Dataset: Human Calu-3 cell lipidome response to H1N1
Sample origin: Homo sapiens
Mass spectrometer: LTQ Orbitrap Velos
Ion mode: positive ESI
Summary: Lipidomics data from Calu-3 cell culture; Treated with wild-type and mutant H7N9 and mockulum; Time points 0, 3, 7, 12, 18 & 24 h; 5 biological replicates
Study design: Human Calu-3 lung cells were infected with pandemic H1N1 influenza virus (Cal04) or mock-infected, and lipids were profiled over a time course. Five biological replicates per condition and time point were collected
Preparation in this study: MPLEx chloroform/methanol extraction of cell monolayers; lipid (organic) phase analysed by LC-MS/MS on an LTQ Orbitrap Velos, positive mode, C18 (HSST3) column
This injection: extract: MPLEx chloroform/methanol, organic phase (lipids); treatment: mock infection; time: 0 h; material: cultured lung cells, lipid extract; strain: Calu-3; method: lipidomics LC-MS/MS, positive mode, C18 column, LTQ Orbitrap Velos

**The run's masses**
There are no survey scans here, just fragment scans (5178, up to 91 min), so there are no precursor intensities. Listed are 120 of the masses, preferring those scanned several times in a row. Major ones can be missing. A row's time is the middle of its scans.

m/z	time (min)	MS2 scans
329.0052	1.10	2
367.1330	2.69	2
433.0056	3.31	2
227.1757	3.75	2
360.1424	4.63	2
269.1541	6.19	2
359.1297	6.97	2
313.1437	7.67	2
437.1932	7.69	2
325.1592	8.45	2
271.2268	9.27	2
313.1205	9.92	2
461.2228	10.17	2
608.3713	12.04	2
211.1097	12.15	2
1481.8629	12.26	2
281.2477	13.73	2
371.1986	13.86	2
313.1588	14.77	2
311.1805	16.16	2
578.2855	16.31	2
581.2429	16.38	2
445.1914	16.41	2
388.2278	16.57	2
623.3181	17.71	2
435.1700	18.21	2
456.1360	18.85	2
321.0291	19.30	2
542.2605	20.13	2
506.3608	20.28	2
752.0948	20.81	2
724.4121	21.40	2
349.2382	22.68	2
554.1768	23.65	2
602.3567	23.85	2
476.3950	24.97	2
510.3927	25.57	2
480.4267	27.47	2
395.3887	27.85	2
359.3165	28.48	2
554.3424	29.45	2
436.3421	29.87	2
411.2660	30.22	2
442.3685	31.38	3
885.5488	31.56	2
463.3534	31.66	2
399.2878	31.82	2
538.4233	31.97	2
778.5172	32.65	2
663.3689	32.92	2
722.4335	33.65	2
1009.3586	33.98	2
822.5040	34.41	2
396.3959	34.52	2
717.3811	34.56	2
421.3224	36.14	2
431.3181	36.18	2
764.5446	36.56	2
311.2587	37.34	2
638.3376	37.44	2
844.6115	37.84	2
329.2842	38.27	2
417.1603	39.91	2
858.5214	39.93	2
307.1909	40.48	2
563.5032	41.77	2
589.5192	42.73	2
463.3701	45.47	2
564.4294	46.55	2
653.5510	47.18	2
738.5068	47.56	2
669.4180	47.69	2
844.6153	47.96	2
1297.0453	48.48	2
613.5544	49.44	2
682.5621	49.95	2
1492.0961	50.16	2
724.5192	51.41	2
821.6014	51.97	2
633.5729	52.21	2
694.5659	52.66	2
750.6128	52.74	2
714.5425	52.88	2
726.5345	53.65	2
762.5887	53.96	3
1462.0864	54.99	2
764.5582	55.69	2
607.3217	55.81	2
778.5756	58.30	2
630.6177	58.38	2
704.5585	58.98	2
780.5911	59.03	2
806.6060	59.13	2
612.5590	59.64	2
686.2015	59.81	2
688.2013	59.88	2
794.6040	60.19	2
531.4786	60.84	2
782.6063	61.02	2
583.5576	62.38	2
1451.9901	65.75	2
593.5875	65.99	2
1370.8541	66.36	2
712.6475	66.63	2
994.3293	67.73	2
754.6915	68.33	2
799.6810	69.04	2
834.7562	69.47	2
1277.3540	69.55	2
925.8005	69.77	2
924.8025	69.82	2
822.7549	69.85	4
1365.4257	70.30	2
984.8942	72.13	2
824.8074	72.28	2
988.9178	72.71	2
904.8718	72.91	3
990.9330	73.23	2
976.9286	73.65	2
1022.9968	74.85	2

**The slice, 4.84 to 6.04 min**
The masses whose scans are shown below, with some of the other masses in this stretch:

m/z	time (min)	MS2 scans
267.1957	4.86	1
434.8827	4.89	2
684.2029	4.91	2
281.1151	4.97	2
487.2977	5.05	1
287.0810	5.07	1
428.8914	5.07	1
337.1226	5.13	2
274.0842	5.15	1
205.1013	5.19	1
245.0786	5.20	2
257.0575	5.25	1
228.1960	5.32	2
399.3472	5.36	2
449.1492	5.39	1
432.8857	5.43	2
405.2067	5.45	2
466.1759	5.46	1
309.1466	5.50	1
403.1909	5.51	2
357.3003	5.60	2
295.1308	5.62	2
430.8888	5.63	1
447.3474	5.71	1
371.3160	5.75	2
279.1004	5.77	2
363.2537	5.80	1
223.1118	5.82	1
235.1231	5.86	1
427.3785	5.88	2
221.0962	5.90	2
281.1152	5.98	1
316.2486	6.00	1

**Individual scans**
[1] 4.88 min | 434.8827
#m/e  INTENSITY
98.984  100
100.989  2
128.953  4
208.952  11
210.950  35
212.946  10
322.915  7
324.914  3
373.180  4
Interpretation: Reads as inorganic or metal-containing ion. (p = 0.80)

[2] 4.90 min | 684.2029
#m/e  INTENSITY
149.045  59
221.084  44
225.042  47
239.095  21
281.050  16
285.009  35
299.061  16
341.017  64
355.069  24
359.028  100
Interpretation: Small ions: 149.045 C5H9O5+.

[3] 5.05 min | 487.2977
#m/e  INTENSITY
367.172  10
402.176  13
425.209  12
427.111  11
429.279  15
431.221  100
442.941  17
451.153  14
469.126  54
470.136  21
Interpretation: Ion formula probably C29H44O4P+. A better scan would help confirm this. Much of the strong signal is not assigned to this ion.

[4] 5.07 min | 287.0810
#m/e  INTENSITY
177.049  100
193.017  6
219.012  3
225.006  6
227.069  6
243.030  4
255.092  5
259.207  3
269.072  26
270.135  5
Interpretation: Ion formula probably C9H21O6P2+. A better scan would help confirm this. Much of the strong signal is not assigned to this ion.

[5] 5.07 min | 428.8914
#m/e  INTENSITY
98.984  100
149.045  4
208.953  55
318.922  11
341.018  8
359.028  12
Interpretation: [M+H]+ of C9H15Cl6O4P; probably Tris(1,3-dichloro-2-propyl) phosphate, O=P(OC(CCl)CCl)(OC(CCl)CCl)OC(CCl)CCl or a near isomer. (p = 0.77). Class: Organic phosphoric acids and derivatives.
Chance of each structure for C9H15Cl6O4P [M+H]+:
  Tris(1,3-dichloro-2-propyl) phosphate, O=P(OC(CCl)CCl)(OC(CCl)CCl)OC(CCl)CCl 0.40
  not listed 0.60
Assigned peaks:
  208.953 C3H8Cl2O4P+

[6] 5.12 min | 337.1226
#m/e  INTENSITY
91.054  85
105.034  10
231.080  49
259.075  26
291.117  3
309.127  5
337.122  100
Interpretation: Ion formula probably C24H17O2+. (p = 0.51).
Assigned peaks:
  91.054 C7H7+
  105.034 C7H5O+
  231.080 C17H11O+
  259.075 C18H11O2+ (loss of C6H6)
  309.127 C23H17O+ (loss of CO)
  337.122 C24H17O2+ precursor

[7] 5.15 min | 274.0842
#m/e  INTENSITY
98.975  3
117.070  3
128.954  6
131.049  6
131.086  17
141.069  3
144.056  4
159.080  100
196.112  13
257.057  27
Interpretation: Ion formula probably C11H17NO5P+. (p = 0.50).
Assigned peaks:
  131.049 C9H7O+
  131.086 C10H11+
  257.057 C11H14O5P+ (loss of NH3)

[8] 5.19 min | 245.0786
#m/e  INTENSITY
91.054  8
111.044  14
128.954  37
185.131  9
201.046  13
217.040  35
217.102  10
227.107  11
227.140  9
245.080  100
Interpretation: Small ions: 91.054 C7H7+. Commonly read as 91.054 (benzyl or tropylium), though other structures fit.

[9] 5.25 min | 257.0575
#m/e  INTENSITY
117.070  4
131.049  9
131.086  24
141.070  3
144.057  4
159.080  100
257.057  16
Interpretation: Neutral losses: H3PO4 to 159.080. Tentative formulas, best first: C11H14O5P+, score 0.83; C13H14KO3+, score 0.09. If right, neutral C11H13O5P, [M+H]+. Assuming C11H14O5P+: peaks explained: 159.080 C11H11O+, 131.086 C10H11+, 131.049 C9H7O+.

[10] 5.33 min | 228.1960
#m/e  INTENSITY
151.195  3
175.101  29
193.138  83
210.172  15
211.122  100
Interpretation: Ion formula probably C13H26NO2+. A better scan would help confirm this. Much of the strong signal is not assigned to this ion.

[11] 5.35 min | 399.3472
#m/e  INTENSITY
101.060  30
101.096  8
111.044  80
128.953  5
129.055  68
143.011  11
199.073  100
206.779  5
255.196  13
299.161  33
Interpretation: Composition C24H47O4+; not identified further. (p = 0.97). Class: Fatty Acyls.
Assigned peaks:
  101.060 C5H9O2+
  101.096 C6H13O+
  111.044 C6H7O2+
  129.055 C6H9O3+
  255.196 C15H27O3+

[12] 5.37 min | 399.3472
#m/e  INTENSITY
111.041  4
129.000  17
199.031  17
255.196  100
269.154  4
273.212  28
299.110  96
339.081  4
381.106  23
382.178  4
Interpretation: Ion C24H47O4+, likely [M+H]+ of C24H46O4; structure open. Much of the strong signal is not assigned to this ion.

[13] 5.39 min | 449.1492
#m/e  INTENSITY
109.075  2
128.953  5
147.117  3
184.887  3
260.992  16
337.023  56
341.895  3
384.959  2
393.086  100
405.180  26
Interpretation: Ion formula probably C19H31O8P2+. A better scan would help confirm this. (p = 0.71).
Chance of each structure for C19H30O8P2 [M+H]+:
  CC(C)(C)c1ccc(OP2(=O)OCC3(COP(=O)(O)OC3)CO2)c(C(C)(C)C)c1 0.32
  not listed 0.68
Assigned peaks:
  260.992 C5H11O8P2+
  337.023 C11H15O8P2+
  393.086 C15H23O8P2+ (loss of C4H8)

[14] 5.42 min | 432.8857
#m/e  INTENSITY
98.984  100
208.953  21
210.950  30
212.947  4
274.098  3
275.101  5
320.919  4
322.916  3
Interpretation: Reads as inorganic or metal-containing ion. (p = 0.80)

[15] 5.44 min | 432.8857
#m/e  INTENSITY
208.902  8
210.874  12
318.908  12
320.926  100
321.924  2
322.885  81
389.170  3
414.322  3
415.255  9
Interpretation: Reads as inorganic or metal-containing ion. A better scan would help confirm this. (p = 0.78)

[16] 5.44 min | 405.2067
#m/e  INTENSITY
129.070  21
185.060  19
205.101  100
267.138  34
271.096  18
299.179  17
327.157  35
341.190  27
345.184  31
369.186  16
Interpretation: Ion formula probably C26H29O4+. (p = 0.53).
Chance of each structure for C26H28O4 [M+H]+:
  COC1Cc2ccccc2C(c2ccc(OCC(O)CO)cc2)C1c1ccccc1 0.14
  not listed 0.86
Assigned peaks:
  129.070 C10H9+
  185.060 C12H9O2+
  205.101 C16H13+
  267.138 C18H19O2+
  271.096 C16H15O4+
  299.179 C23H23+
  341.190 C25H25O+ (loss of CH2O2 + H2O)
  345.184 C24H25O2+ (loss of C2H4O2)
  369.186 C26H25O2+ (loss of 2 H2O)

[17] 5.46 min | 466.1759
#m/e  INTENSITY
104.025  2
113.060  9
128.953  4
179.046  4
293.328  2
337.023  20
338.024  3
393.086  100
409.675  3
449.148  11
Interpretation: Ion formula probably C19H34NO8P2+. Another ion of the same compound would help confirm this. (p = 0.52).
Assigned peaks:
  113.060 C6H9O2+
  337.023 C11H15O8P2+
  393.086 C15H23O8P2+ (loss of C4H11N)
  449.148 C19H31O8P2+ (loss of NH3)

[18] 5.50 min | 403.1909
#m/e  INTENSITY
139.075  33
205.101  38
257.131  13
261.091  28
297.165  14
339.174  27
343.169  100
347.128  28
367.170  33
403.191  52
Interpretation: Ion formula probably C26H27O4+. (p = 0.79).
Assigned peaks:
  139.075 C8H11O2+
  205.101 C16H13+
  261.091 C18H13O2+
  297.165 C23H21+
  339.174 C25H23O+ (loss of CH2O2 + H2O)
  343.169 C24H23O2+ (loss of C2H4O2)
  347.128 C22H19O4+ (loss of C4H8)
  367.170 C26H23O2+ (loss of 2 H2O)
  403.191 C26H27O4+ precursor

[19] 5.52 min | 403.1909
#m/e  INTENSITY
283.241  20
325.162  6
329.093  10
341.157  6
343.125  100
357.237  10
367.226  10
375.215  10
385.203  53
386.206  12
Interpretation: Ion formula probably C26H27O4+. A better scan would help confirm this. Much of the strong signal is not assigned to this ion.

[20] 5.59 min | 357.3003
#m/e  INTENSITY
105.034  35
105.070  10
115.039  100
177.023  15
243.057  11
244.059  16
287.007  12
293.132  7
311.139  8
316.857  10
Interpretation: Ion formula probably C21H41O4+. A better scan would help confirm this. (p = 0.80).
Assigned peaks:
  105.034 C7H5O+
  105.070 C8H9+
  115.039 C5H7O3+

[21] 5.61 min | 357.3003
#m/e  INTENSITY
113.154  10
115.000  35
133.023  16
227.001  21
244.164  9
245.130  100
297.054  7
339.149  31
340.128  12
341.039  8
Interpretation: Composition C21H41O4+; not identified further. A better scan would help confirm this. Much of the strong signal is not assigned to this ion.

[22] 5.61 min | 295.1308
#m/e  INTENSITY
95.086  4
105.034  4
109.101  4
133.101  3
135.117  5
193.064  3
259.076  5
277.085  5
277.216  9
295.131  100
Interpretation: Small ions: 135.117 C10H15+, 133.101 C10H13+, 109.101 C8H13+, 95.086 C7H11+.

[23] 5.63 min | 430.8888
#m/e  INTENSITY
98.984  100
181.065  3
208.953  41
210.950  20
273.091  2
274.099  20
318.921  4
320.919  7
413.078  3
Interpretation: Reads as inorganic or metal-containing ion. (p = 0.80)

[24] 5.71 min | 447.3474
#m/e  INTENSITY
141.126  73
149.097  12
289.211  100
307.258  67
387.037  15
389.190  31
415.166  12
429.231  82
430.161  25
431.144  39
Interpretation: Ion formula probably C28H47O4+. Much of the strong signal is not assigned to this ion.

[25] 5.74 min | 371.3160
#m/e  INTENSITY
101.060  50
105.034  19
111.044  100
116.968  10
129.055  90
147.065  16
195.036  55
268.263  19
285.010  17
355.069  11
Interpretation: Tentatively Di(2-ethylhexyl) adipate, CCCCC(CC)COC(=O)CCCCC(=O)OCC(CC)CCCC or a related isomer (C22H42O4, [M+H]+). (p = 0.69). Class: Fatty Acyls.
Chance of each structure for C22H42O4 [M+H]+:
  Di(2-ethylhexyl) adipate, CCCCC(CC)COC(=O)CCCCC(=O)OCC(CC)CCCC 0.38
  Dioctyl adipate, CCCCCCCCOC(=O)CCCCC(=O)OCCCCCCCC 0.05
  not listed 0.57
Assigned peaks:
  101.060 C5H9O2+
  105.034 C7H5O+
  111.044 C6H7O2+
  129.055 C6H9O3+
  147.065 C6H11O4+

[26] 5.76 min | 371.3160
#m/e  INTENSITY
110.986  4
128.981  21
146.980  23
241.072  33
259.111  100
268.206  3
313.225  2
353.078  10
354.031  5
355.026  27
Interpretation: Composition C22H43O4+; not identified further. A better scan would help confirm this. Much of the strong signal is not assigned to this ion.

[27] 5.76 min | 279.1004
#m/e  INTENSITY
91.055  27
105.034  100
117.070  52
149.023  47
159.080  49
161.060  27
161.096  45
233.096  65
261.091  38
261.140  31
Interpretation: Neutral losses: H2O to 261.091, CH2O2 to 233.096. Small ions: 117.070 C9H9+, 91.055 C7H7+. Commonly read as 91.055 (benzyl or tropylium), though other structures fit.

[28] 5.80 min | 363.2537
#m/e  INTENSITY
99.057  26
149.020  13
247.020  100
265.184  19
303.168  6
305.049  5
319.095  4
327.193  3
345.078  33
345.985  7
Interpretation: Composition C22H35O4+; not identified further. A better scan would help confirm this. Much of the strong signal is not assigned to this ion.

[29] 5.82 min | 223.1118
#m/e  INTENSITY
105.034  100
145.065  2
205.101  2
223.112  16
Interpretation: Ion C16H15O+, likely [M+H]+ of C16H14O; structure open. (p = 0.87).
Chance of each structure for C16H14O [M+H]+:
  Dypnone, CC(=CC(=O)c1ccccc1)c1ccccc1 0.11
  1,4-diphenylbut-3-en-1-one, O=C(CC=Cc1ccccc1)c1ccccc1 0.03
  not listed 0.86
Assigned peaks:
  105.034 C7H5O+
  223.112 C16H15O+ precursor

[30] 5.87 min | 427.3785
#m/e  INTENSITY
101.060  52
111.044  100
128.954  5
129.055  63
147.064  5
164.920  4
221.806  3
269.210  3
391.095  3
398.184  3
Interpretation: Ion C26H51O4+, likely [M+H]+ of C26H50O4; structure open. (p = 0.99). Class: Fatty Acyls.
Chance of each structure for C26H50O4 [M+H]+:
  bis(8-methylnonyl) hexanedioate, CC(C)CCCCCCCOC(=O)CCCCC(=O)OCCCCCCCC(C)C 0.21
  didecyl hexanedioate, CCCCCCCCCCOC(=O)CCCCC(=O)OCCCCCCCCCC 0.08
  bis(5-methyl-2-propan-2-ylhexyl) hexanedioate, CC(C)CCC(COC(=O)CCCCC(=O)OCC(CCC(C)C)C(C)C)C(C)C 0.03
  not listed 0.68
Assigned peaks:
  101.060 C5H9O2+
  111.044 C6H7O2+
  129.055 C6H9O3+
  147.064 C6H11O4+

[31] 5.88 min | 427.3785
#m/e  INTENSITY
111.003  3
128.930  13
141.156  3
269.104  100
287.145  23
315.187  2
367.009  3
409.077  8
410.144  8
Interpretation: Composition C26H51O4+; not identified further. A better scan would help confirm this. Much of the strong signal is not assigned to this ion.

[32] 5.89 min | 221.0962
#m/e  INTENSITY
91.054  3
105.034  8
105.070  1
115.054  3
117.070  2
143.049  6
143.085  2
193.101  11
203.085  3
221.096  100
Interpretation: Composition C16H13O+; not identified further. (p = 1.00).
Assigned peaks:
  91.054 C7H7+
  105.034 C7H5O+
  105.070 C8H9+
  115.054 C9H7+
  117.070 C9H9+
  143.049 C10H7O+ (loss of C6H6)
  193.101 C15H13+ (loss of CO)
  203.085 C16H11+ (loss of H2O)
  221.096 C16H13O+ precursor

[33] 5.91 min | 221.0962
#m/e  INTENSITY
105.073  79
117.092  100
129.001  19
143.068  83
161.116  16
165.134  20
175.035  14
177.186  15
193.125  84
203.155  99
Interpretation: Composition C16H13O+; not identified further. A better scan would help confirm this. Much of the strong signal is not assigned to this ion.

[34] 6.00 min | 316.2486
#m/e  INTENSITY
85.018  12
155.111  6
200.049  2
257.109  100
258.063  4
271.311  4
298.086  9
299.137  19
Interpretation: Composition C17H34NO4+; not identified further. A better scan would help confirm this. Much of the strong signal is not assigned to this ion.

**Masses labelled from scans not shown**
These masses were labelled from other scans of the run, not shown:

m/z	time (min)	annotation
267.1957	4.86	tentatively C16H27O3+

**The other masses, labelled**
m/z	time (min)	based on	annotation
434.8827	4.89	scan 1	probably an inorganic or metal-containing ion
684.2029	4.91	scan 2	no label
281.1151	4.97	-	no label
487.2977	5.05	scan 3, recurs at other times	tentatively C29H44O4P+ (the spectrum may be mixed) (perhaps background, or a peak's tail)
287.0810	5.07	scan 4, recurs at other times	tentatively C9H21O6P2+ (the spectrum may be mixed) (perhaps background, or a peak's tail)
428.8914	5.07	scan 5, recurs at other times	likely Tris(1,3-dichloro-2-propyl) phosphate or an isomer, C9H15Cl6O4P [M+H]+, usually a lab contaminant (perhaps background, or a peak's tail)
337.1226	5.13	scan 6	tentatively C24H17O2+
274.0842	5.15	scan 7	tentatively C11H17NO5P+
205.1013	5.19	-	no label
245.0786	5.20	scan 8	no label
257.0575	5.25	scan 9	no label
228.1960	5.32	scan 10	tentatively C13H26NO2+ (the spectrum may be mixed)
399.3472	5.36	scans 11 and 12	probably C24H46O4 [M+H]+ (the spectrum may be mixed)
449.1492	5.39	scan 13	tentatively C19H31O8P2+
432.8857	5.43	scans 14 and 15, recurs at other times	probably an inorganic or metal-containing ion (perhaps background, or a peak's tail)
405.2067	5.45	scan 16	tentatively C26H29O4+
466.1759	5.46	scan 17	tentatively C19H34NO8P2+
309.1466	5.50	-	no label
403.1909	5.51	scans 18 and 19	tentatively C26H27O4+
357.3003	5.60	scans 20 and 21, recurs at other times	tentatively C21H41O4+ (perhaps background, or a peak's tail)
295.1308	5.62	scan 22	no label
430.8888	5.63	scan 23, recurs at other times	probably an inorganic or metal-containing ion (perhaps background, or a peak's tail)
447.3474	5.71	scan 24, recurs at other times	tentatively C28H47O4+ (the spectrum may be mixed) (perhaps background, or a peak's tail)
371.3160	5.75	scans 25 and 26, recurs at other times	tentatively Di(2-ethylhexyl) adipate or an isomer, C22H42O4 [M+H]+, usually a lab contaminant (perhaps background, or a peak's tail)
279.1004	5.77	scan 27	no label
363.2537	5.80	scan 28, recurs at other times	probably C22H35O4+ (the spectrum may be mixed) (perhaps background, or a peak's tail)
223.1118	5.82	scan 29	probably C16H14O [M+H]+
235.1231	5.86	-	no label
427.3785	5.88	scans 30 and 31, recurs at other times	probably C26H50O4 [M+H]+ (perhaps background, or a peak's tail)
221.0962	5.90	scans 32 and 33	C16H13O+
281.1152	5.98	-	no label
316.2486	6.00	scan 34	probably C17H34NO4+ (the spectrum may be mixed)